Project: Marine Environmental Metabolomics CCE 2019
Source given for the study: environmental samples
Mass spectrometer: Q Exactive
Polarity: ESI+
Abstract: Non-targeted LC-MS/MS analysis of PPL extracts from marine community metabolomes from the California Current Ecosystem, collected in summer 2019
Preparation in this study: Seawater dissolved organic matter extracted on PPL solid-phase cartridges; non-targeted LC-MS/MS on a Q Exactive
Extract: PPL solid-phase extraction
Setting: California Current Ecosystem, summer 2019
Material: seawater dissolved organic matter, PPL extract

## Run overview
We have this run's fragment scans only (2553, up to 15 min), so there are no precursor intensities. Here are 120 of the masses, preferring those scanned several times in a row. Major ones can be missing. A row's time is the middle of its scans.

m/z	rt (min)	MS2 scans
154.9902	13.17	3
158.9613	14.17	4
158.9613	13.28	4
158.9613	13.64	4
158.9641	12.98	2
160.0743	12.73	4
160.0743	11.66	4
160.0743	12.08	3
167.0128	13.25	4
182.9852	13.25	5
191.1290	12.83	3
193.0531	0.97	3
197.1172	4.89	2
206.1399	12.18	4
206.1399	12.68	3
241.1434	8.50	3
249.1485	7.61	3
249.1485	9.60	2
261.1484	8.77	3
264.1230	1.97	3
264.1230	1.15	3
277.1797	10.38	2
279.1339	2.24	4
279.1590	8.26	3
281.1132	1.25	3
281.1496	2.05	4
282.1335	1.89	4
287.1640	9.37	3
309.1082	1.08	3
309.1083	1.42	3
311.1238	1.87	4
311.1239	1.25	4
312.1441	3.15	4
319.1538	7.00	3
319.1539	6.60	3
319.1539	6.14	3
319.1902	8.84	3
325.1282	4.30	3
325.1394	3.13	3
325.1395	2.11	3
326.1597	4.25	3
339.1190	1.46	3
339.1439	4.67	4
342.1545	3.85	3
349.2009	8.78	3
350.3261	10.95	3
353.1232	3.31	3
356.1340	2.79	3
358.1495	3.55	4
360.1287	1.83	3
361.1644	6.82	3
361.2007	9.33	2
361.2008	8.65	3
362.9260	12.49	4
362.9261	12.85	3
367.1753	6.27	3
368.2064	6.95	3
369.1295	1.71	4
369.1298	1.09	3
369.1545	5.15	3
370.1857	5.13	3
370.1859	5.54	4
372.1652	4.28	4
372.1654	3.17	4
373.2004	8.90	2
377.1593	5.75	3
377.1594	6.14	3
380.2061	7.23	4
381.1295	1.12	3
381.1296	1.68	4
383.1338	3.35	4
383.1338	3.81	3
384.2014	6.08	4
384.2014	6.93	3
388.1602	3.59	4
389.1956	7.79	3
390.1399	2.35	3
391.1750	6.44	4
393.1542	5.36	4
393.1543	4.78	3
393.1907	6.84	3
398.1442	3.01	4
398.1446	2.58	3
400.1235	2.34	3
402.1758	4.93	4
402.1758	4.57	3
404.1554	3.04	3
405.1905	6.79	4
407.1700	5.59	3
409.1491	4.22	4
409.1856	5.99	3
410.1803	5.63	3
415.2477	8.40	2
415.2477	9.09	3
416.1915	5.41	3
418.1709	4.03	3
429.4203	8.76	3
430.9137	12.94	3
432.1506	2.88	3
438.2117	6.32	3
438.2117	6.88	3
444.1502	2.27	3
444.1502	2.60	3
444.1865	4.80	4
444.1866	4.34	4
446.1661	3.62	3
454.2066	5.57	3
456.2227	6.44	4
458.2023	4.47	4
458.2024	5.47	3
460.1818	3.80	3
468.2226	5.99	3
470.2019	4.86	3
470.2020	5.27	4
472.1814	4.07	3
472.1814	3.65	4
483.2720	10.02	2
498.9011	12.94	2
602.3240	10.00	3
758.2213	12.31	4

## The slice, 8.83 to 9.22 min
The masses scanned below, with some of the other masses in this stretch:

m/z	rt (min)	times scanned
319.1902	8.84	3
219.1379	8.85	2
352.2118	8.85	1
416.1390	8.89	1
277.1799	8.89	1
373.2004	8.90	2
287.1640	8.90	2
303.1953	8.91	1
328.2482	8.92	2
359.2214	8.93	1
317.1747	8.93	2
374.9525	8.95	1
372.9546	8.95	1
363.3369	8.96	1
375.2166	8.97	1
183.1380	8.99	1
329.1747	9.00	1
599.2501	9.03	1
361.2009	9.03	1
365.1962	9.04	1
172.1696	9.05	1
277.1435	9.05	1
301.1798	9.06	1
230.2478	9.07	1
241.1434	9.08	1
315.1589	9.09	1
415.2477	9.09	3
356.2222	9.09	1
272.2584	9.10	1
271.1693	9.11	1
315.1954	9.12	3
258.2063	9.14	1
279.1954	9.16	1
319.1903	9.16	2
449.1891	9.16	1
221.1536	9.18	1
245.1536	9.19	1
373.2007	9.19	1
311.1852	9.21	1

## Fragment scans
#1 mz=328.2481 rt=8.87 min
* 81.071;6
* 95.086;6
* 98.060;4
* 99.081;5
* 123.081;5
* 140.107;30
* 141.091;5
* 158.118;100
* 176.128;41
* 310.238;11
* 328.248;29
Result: Level 3: C18H33NO4 | [M+H]+ | OC1CC(=O)OC(C)CCCCCCCC(=O)NC1CC(C)C or isomer.
Fragment ions: 123.081 = C8H11O+ | 140.107 = C8H14NO+ (C10H20O3 lost) | 158.118 = C8H16NO2+ (C10H18O2 lost) | 176.128 = C8H18NO3+ (C10H16O lost) | 310.238 = C18H32NO3+ (H2O lost) | 328.248 = C18H34NO4+ precursor

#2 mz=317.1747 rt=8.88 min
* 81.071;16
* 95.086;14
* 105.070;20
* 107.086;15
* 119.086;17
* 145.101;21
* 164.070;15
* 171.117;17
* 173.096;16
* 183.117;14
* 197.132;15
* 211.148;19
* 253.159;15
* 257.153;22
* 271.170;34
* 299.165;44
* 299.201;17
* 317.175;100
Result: Ion C19H25O4+, likely [M+H]+ of C19H24O4; structure open.
Fragment ions: 81.071 = C6H9+ | 95.086 = C7H11+ | 105.070 = C8H9+ | 107.086 = C8H11+ | 119.086 = C9H11+ (C10H14O4 lost) | 171.117 = C13H15+ (C6H10O4 lost) | 183.117 = C14H15+ (C5H10O4 lost) | 197.132 = C15H17+ (C4H8O4 lost) | 211.148 = C16H19+ (C3H6O4 lost) | 253.159 = C18H21O+ (CH2O2 + H2O lost) | 257.153 = C17H21O2+ (C2H4O2 lost) | 271.170 = C18H23O2+ (CH2O2 lost) | 299.165 = C19H23O3+ (H2O lost) | 317.175 = C19H25O4+ precursor

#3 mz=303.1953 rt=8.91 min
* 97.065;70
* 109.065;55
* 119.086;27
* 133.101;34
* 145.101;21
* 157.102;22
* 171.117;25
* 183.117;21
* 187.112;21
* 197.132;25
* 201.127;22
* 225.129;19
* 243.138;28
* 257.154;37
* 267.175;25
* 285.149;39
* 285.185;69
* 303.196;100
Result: Composition C19H27O3+; not identified further.
Fragment ions: 97.065 = C6H9O+ | 109.065 = C7H9O+ (C12H18O2 lost) | 119.086 = C9H11+ (C10H16O3 lost) | 171.117 = C13H15+ (C6H12O3 lost) | 183.117 = C14H15+ (C5H12O3 lost) | 187.112 = C13H15O+ (C6H12O2 lost) | 197.132 = C15H17+ (C4H10O3 lost) | 201.127 = C14H17O+ (C5H10O2 lost) | 225.129 = C16H17O+ | 243.138 = C16H19O2+ (C3H8O lost) | 257.154 = C17H21O2+ (C2H6O lost) | 267.175 = C19H23O+ (2 H2O lost) | 285.185 = C19H25O2+ (H2O lost) | 303.196 = C19H27O3+ precursor

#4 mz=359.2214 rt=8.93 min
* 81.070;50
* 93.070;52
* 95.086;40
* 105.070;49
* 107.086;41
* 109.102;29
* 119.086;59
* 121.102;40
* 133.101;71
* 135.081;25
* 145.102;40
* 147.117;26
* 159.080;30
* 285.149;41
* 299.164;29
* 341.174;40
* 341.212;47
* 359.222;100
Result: Ion C22H31O4+, likely [M+H]+ of C22H30O4; structure open.
Fragment ions: 81.070 = C6H9+ | 93.070 = C7H9+ | 95.086 = C7H11+ | 105.070 = C8H9+ | 107.086 = C8H11+ | 109.102 = C8H13+ | 119.086 = C9H11+ | 121.102 = C9H13+ | 135.081 = C9H11O+ | 147.117 = C11H15+ | 159.080 = C11H11O+ | 285.149 = C18H21O3+ (C4H10O lost) | 299.164 = C19H23O3+ (C3H8O lost) | 341.212 = C22H29O3+ (H2O lost) | 359.222 = C22H31O4+ precursor
Ranked candidates for C22H30O4 [M+H]+: Canrenoic acid, CC12CCC(=O)C=C1C=CC1C2CCC2(C)C1CCC2(O)CCC(=O)O: 0.22 | 13-epi-13-J4-NeuroP, CCC1C(=O)C=CC1C=CC(O)CC=CCC=CCC=CCCC(=O)O: 0.04 | something else: 0.74

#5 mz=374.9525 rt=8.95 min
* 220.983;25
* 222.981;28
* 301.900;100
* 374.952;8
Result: Ion formula probably C13H15Br2N2O+. What was isolated is the M+2 isotope of that ion.

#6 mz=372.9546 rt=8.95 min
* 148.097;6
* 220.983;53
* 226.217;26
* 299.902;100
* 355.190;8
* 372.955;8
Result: Ion C13H15Br2N2O+, likely [M+H]+ of C13H14Br2N2O; structure open.
Fragment ions: 220.983 = C10H8BrN+• | 299.902 = C10H8Br2N+ (C3H7NO lost) | 372.955 = C13H15Br2N2O+ precursor

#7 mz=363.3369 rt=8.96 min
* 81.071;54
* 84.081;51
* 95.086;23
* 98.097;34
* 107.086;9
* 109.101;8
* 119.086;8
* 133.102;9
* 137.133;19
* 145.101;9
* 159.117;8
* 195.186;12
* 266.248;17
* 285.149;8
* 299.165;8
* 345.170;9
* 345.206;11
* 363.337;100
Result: Ion formula probably C23H43N2O+.
Fragment ions: 81.071 = C6H9+ | 84.081 = C5H10N+ | 95.086 = C7H11+ | 98.097 = C6H12N+ | 107.086 = C8H11+ | 109.101 = C8H13+ | 119.086 = C9H11+ | 137.133 = C10H17+ | 159.117 = C12H15+ | 195.186 = C12H23N2+ (C11H20O lost) | 266.248 = C17H32NO+ (C6H11N lost) | 363.337 = C23H43N2O+ precursor

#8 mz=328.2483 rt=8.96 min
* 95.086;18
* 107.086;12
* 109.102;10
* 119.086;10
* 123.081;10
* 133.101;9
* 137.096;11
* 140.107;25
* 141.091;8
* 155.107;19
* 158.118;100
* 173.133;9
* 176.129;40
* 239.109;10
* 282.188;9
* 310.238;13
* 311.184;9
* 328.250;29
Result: [M+H]+ of C18H33NO4; best candidate, uncertain: CC(C)CC1NC(=O)CCCCCCCC(C)OC(=O)CC1O.
Fragment ions: 95.086 = C7H11+ | 107.086 = C8H11+ | 109.102 = C8H13+ | 119.086 = C9H11+ | 123.081 = C8H11O+ | 137.096 = C9H13O+ (C9H21NO3 lost) | 140.107 = C8H14NO+ (C10H20O3 lost) | 141.091 = C8H13O2+ (C10H21NO2 lost) | 155.107 = C9H15O2+ (C9H19NO2 lost) | 158.118 = C8H16NO2+ (C10H18O2 lost) | 173.133 = C13H17+ | 176.129 = C8H18NO3+ (C10H16O lost) | 310.238 = C18H32NO3+ (H2O lost) | 328.250 = C18H34NO4+ precursor
Ranked candidates for C18H33NO4 [M+H]+: CC(C)CC1NC(=O)CCCCCCCC(C)OC(=O)CC1O: 0.50 | something else: 0.50

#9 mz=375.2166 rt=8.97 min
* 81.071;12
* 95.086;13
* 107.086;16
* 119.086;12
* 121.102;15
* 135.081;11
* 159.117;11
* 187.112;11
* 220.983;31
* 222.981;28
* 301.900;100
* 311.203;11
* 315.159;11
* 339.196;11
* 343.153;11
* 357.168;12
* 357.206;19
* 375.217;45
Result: Composition C22H31O5+; not identified further. This scan alone may not settle the call.

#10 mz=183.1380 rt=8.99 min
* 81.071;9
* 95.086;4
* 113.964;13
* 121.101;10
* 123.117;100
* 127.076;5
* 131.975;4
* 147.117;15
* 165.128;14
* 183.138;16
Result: Ion C11H19O2+, likely [M+H]+ of C11H18O2; structure open.
Fragment ions: 81.071 = C6H9+ (C5H10O2 lost) | 95.086 = C7H11+ (C4H8O2 lost) | 121.101 = C9H13+ (C2H6O2 lost) | 123.117 = C9H15+ (C2H4O2 lost) | 127.076 = C7H11O2+ (C4H8 lost) | 147.117 = C11H15+ (2 H2O lost) | 165.128 = C11H17O+ (H2O lost) | 183.138 = C11H19O2+ precursor
Ranked candidates for C11H18O2 [M+H]+: CC1(C)CCCC2(C)OC(=O)CC12: 0.09 | 6-(3-hexenyl)tetrahydro-2H-pyran-2-one, CCC=CCCC1CCCC(=O)O1: 0.07 | something else: 0.84

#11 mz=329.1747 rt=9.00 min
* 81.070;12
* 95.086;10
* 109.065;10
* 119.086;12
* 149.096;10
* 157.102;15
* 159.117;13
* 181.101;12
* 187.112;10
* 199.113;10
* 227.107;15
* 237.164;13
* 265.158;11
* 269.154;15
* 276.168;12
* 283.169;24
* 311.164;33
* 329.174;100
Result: Composition C20H25O4+; not identified further. This scan alone may not settle the call.
Fragment ions: 81.070 = C6H9+ | 95.086 = C7H11+ | 109.065 = C7H9O+ | 119.086 = C9H11+ | 149.096 = C10H13O+ (C10H12O3 lost) | 159.117 = C12H15+ (C8H10O4 lost) | 181.101 = C14H13+ (C6H12O4 lost) | 187.112 = C13H15O+ (C7H10O3 lost) | 199.113 = C14H15O+ (C6H10O3 lost) | 227.107 = C15H15O2+ (C5H10O2 lost) | 237.164 = C18H21+ (C2H4O4 lost) | 269.154 = C18H21O2+ (C2H4O2 lost) | 283.169 = C19H23O2+ (CH2O2 lost) | 311.164 = C20H23O3+ (H2O lost) | 329.174 = C20H25O4+ precursor

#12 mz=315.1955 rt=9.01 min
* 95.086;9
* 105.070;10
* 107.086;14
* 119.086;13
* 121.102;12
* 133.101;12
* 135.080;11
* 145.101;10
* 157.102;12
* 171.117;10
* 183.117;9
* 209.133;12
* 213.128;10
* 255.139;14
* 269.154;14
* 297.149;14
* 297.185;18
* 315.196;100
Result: Composition C20H27O3+; not identified further.
Fragment ions: 95.086 = C7H11+ | 105.070 = C8H9+ | 107.086 = C8H11+ | 119.086 = C9H11+ (C11H16O3 lost) | 121.102 = C9H13+ (C11H14O3 lost) | 135.080 = C9H11O+ (C11H16O2 lost) | 171.117 = C13H15+ (C7H12O3 lost) | 183.117 = C14H15+ (C6H12O3 lost) | 209.133 = C16H17+ (C4H10O3 lost) | 213.128 = C15H17O+ (C5H10O2 lost) | 255.139 = C17H19O2+ (C3H8O lost) | 269.154 = C18H21O2+ (C2H6O lost) | 315.196 = C20H27O3+ precursor

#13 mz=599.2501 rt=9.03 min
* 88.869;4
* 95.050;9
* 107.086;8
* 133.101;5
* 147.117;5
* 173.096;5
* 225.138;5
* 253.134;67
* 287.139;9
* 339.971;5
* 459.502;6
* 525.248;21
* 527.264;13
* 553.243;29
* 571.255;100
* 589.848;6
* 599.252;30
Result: Composition C33H35N4O7+; not identified further.
Fragment ions: 95.050 = C6H7O+ | 107.086 = C8H11+ | 147.117 = C11H15+ | 253.134 = C16H17N2O+ | 287.139 = C16H19N2O3+ | 571.255 = C32H35N4O6+ (CO lost) | 599.252 = C33H35N4O7+ precursor

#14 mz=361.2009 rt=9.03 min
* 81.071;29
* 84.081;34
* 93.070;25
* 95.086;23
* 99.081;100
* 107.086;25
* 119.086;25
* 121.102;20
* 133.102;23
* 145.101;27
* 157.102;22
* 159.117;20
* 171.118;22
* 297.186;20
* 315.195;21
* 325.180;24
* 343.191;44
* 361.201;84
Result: Mass differences fit H2O to 343.191, 2 H2O to 325.180, CH2O2 + H2O to 297.186. Low-mass fragments fit 171.118 C13H15+, 159.117 C12H15+, 121.102 C9H13+, 119.086 C9H11+, 107.086 C8H11+, 99.081 C6H11O+, 95.086 C7H11+, 93.070 C7H9+, 84.081 C5H10N+, 81.071 C6H9+. Commonly read as 84.081 (lysine or pipecolate immonium), though other structures fit. No formula scored well. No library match.

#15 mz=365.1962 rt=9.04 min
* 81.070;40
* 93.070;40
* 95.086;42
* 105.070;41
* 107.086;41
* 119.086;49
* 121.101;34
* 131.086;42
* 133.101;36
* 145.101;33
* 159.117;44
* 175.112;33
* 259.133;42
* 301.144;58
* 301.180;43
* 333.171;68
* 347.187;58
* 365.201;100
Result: Ion C20H29O6+, likely [M+H]+ of C20H28O6; structure open.
Fragment ions: 81.070 = C6H9+ | 93.070 = C7H9+ | 95.086 = C7H11+ | 105.070 = C8H9+ | 107.086 = C8H11+ | 119.086 = C9H11+ | 121.101 = C9H13+ | 131.086 = C10H11+ | 159.117 = C12H15+ | 175.112 = C12H15O+ (C8H14O5 lost) | 259.133 = C16H19O3+ (C4H10O3 lost) | 301.144 = C18H21O4+ | 301.180 = C19H25O3+ (CH2O2 + H2O lost) | 333.171 = C19H25O5+ (CH4O lost) | 347.187 = C20H27O5+ (H2O lost) | 365.201 = C20H29O6+ precursor

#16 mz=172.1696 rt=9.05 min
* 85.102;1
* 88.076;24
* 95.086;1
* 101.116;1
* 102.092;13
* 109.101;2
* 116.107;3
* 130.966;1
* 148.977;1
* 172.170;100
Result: Ion C10H22NO+, likely [M+H]+ of C10H21NO; structure open.
Fragment ions: 85.102 = C6H13+ (C4H9NO lost) | 88.076 = C4H10NO+ (C6H12 lost) | 95.086 = C7H11+ | 102.092 = C5H12NO+ (C5H10 lost) | 109.101 = C8H13+ | 116.107 = C6H14NO+ (C4H8 lost) | 172.170 = C10H22NO+ precursor
Ranked candidates for C10H21NO [M+H]+: Decanamide, CCCCCCCCCC(N)=O: 0.12 | N,N-Dimethyloctanamide, CCCCCCCC(=O)N(C)C: 0.07 | something else: 0.81

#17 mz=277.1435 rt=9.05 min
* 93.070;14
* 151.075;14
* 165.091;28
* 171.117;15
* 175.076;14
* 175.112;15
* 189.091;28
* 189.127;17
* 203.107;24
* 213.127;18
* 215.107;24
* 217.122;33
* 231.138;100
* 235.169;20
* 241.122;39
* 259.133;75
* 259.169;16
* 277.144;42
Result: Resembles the [M+H]+ spectrum of Terrecyclic Acid (C=C1C(=O)CC2C3CCC(C(=O)O)C12CC3(C)C, m/z 249.1485); the precursor differs by +CO. So [M+H]+ of C16H20O4. The link is tentative.
Fragment ions: 93.070 = C7H9+ (C9H12O4 lost) | 151.075 = C9H11O2+ (C7H10O2 lost) | 165.091 = C10H13O2+ (C6H8O2 lost) | 171.117 = C13H15+ (C3H6O4 lost) | 175.076 = C11H11O2+ (C5H10O2 lost) | 175.112 = C12H15O+ (C4H6O3 lost) | 189.091 = C12H13O2+ (C4H8O2 lost) | 189.127 = C13H17O+ (C3H4O3 lost) | 203.107 = C13H15O2+ (C3H6O2 lost) | 213.127 = C15H17O+ (CH2O2 + H2O lost) | 217.122 = C14H17O2+ (C2H4O2 lost) | 231.138 = C15H19O2+ (CH2O2 lost) | 241.122 = C16H17O2+ (2 H2O lost) | 259.133 = C16H19O3+ (H2O lost) | 277.144 = C16H21O4+ precursor

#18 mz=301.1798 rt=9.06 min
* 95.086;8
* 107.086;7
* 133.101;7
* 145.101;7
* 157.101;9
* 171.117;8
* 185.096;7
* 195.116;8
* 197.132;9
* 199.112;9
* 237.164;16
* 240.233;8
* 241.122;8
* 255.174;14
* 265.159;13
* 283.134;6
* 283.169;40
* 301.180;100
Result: Composition C19H25O3+; not identified further.
Fragment ions: 95.086 = C7H11+ | 107.086 = C8H11+ (C11H14O3 lost) | 171.117 = C13H15+ (C6H10O3 lost) | 185.096 = C13H13O+ (C6H12O2 lost) | 197.132 = C15H17+ (C4H8O3 lost) | 199.112 = C14H15O+ (C5H10O2 lost) | 237.164 = C18H21+ (CH2O2 + H2O lost) | 265.159 = C19H21O+ (2 H2O lost) | 283.169 = C19H23O2+ (H2O lost) | 301.180 = C19H25O3+ precursor

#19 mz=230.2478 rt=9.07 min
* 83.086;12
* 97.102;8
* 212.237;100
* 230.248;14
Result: Ion C14H32NO+, likely [M+H]+ of C14H31NO; structure open.
Fragment ions: 83.086 = C6H11+ | 97.102 = C7H13+ | 212.237 = C14H30N+ (H2O lost) | 230.248 = C14H32NO+ precursor

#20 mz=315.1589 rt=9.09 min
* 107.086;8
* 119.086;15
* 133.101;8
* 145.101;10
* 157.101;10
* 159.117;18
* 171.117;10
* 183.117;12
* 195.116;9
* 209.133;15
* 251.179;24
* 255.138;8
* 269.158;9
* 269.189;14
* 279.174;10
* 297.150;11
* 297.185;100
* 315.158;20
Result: Composition C19H23O4+; not identified further.

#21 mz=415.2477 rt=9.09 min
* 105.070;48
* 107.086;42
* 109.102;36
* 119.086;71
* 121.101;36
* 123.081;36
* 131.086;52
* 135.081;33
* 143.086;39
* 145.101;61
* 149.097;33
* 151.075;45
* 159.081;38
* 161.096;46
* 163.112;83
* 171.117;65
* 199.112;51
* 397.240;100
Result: Ion C25H35O5+, likely [M+H]+ of C25H34O5; structure open.
Fragment ions: 105.070 = C8H9+ | 107.086 = C8H11+ | 109.102 = C8H13+ | 119.086 = C9H11+ | 121.101 = C9H13+ | 123.081 = C8H11O+ | 131.086 = C10H11+ | 135.081 = C9H11O+ | 143.086 = C11H11+ | 149.097 = C10H13O+ | 151.075 = C9H11O2+ | 159.081 = C11H11O+ | 161.096 = C11H13O+ | 163.112 = C11H15O+ | 171.117 = C13H15+ | 199.112 = C14H15O+

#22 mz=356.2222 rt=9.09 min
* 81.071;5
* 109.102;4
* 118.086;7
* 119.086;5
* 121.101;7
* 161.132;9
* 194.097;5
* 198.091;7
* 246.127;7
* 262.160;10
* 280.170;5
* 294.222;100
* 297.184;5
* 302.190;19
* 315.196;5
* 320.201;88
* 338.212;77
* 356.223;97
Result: Composition C22H30NO3+; not identified further.
Fragment ions: 81.071 = C6H9+ | 109.102 = C8H13+ | 118.086 = C5H12NO2+ | 119.086 = C9H11+ | 121.101 = C9H13+ | 161.132 = C12H17+ (C10H13NO3 lost) | 194.097 = C14H12N+ (C8H18O3 lost) | 198.091 = C13H12NO+ (C9H18O2 lost) | 262.160 = C19H20N+ | 280.170 = C19H22NO+ (C3H8O2 lost) | 294.222 = C21H28N+ (CH2O3 lost) | 302.190 = C22H24N+ (3 H2O lost) | 315.196 = C20H27O3+ (C2H3N lost) | 320.201 = C22H26NO+ (2 H2O lost) | 338.212 = C22H28NO2+ (H2O lost) | 356.223 = C22H30NO3+ precursor

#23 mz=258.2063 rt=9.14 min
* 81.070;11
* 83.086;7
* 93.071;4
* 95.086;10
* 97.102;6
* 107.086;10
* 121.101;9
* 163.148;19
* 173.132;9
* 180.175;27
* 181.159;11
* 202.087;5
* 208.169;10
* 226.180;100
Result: Ion C14H28NO3+, likely [M+H]+ of C14H27NO3; structure open.
Fragment ions: 81.070 = C6H9+ (C8H19NO3 lost) | 83.086 = C6H11+ (C8H17NO3 lost) | 93.071 = C7H9+ | 95.086 = C7H11+ (C7H17NO3 lost) | 97.102 = C7H13+ (C7H15NO3 lost) | 107.086 = C8H11+ | 121.101 = C9H13+ | 163.148 = C12H19+ | 173.132 = C13H17+ | 180.175 = C12H22N+ (C2H6O3 lost) | 181.159 = C12H21O+ (C2H7NO2 lost) | 208.169 = C13H22NO+ | 226.180 = C13H24NO2+ (CH4O lost)
Ranked candidates for C14H27NO3 [M+H]+: COC(=O)CCCCCCCCCCCC(N)=O (in silico): 0.09 | 14-amino-14-oxotetradecanoic acid, NC(=O)CCCCCCCCCCCCC(=O)O (in silico): 0.03 | something else: 0.88

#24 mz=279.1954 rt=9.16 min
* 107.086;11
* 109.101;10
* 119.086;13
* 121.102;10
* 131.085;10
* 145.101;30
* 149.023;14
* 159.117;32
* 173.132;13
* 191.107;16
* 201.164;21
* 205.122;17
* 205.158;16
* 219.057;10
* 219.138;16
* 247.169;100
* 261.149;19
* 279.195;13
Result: Composition C17H27O3+; not identified further.
Fragment ions: 107.086 = C8H11+ (C9H16O3 lost) | 109.101 = C8H13+ (C9H14O3 lost) | 119.086 = C9H11+ (C8H16O3 lost) | 121.102 = C9H13+ (C8H14O3 lost) | 131.085 = C10H11+ (C7H16O3 lost) | 159.117 = C12H15+ (C5H12O3 lost) | 173.132 = C13H17+ (C4H10O3 lost) | 191.107 = C12H15O2+ (C5H12O lost) | 201.164 = C15H21+ (C2H6O3 lost) | 205.122 = C13H17O2+ (C4H10O lost) | 219.138 = C14H19O2+ (C3H8O lost) | 247.169 = C16H23O2+ (CH4O lost) | 279.195 = C17H27O3+ precursor

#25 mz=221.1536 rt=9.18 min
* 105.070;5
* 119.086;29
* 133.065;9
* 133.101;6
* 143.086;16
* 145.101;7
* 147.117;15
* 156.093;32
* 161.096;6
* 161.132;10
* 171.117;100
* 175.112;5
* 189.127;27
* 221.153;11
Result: Composition C14H21O2+; not identified further.
Fragment ions: 105.070 = C8H9+ (C6H12O2 lost) | 119.086 = C9H11+ (C5H10O2 lost) | 133.065 = C9H9O+ (C5H12O lost) | 143.086 = C11H11+ | 147.117 = C11H15+ (C3H6O2 lost) | 156.093 = C12H12+• | 161.096 = C11H13O+ (C3H8O lost) | 161.132 = C12H17+ (C2H4O2 lost) | 171.117 = C13H15+ | 175.112 = C12H15O+ (C2H6O lost) | 189.127 = C13H17O+ (CH4O lost) | 221.153 = C14H21O2+ precursor

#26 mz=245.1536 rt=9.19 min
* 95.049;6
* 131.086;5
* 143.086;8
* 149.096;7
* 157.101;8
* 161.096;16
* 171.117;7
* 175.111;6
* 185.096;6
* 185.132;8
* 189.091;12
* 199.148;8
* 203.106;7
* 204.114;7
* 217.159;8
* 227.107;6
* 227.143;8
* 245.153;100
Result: Composition C16H21O2+; not identified further.
Fragment ions: 95.049 = C6H7O+ (C10H14O lost) | 131.086 = C10H11+ (C6H10O2 lost) | 143.086 = C11H11+ (C5H10O2 lost) | 149.096 = C10H13O+ (C6H8O lost) | 161.096 = C11H13O+ (C5H8O lost) | 171.117 = C13H15+ (C3H6O2 lost) | 175.111 = C12H15O+ (C4H6O lost) | 185.096 = C13H13O+ (C3H8O lost) | 185.132 = C14H17+ (C2H4O2 lost) | 189.091 = C12H13O2+ (C4H8 lost) | 199.148 = C15H19+ (CH2O2 lost) | 204.114 = C13H16O2+• | 217.159 = C15H21O+ (CO lost) | 227.143 = C16H19O+ (H2O lost) | 245.153 = C16H21O2+ precursor

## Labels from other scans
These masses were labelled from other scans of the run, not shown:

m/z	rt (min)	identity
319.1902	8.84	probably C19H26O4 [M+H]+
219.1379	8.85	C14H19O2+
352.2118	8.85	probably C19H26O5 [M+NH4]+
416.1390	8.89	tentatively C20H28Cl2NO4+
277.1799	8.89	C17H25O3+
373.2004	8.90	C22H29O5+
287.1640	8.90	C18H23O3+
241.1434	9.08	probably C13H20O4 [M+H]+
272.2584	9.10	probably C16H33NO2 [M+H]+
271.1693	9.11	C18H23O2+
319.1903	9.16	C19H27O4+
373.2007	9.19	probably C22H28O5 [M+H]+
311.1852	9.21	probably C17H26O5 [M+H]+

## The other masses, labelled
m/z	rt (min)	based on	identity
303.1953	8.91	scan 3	C19H27O3+
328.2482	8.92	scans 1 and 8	tentatively CC(C)CC1NC(=O)CCCCCCCC(C)OC(=O)CC1O or an isomer, C18H33NO4 [M+H]+
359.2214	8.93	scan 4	probably C22H30O4 [M+H]+
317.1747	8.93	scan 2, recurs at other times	probably C19H24O4 [M+H]+ (perhaps background, or a peak's tail)
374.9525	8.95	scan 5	perhaps an isotope peak of C13H15Br2N2O+
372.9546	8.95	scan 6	probably C13H14Br2N2O [M+H]+
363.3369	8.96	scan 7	tentatively C23H43N2O+
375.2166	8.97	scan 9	probably C22H31O5+
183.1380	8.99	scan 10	probably C11H18O2 [M+H]+
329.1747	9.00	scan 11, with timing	probably [M+H-2H2O]+ of the molecule that gives 365.1962 (C20H28O6)
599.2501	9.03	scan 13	C33H35N4O7+
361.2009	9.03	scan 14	unassigned
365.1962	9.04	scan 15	probably C20H28O6 [M+H]+
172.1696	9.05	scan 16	probably C10H21NO [M+H]+
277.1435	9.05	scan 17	probably C16H20O4 [M+H]+
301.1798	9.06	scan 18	C19H25O3+
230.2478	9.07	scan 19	probably C14H31NO [M+H]+
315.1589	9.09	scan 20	probably C19H23O4+
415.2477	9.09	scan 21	probably C25H34O5 [M+H]+
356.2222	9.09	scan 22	C22H30NO3+
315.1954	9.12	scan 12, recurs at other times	C20H27O3+ (perhaps background, or a peak's tail)
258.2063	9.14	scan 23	probably C14H27NO3 [M+H]+
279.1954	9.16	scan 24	C17H27O3+
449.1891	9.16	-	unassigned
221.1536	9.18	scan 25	C14H21O2+
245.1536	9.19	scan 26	C16H21O2+

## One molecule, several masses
- At 9.04 min, 2 masses probably come from one molecule, C20H28O6: 365.1962 [M+H]+ and 329.1747 [M+H-2H2O]+.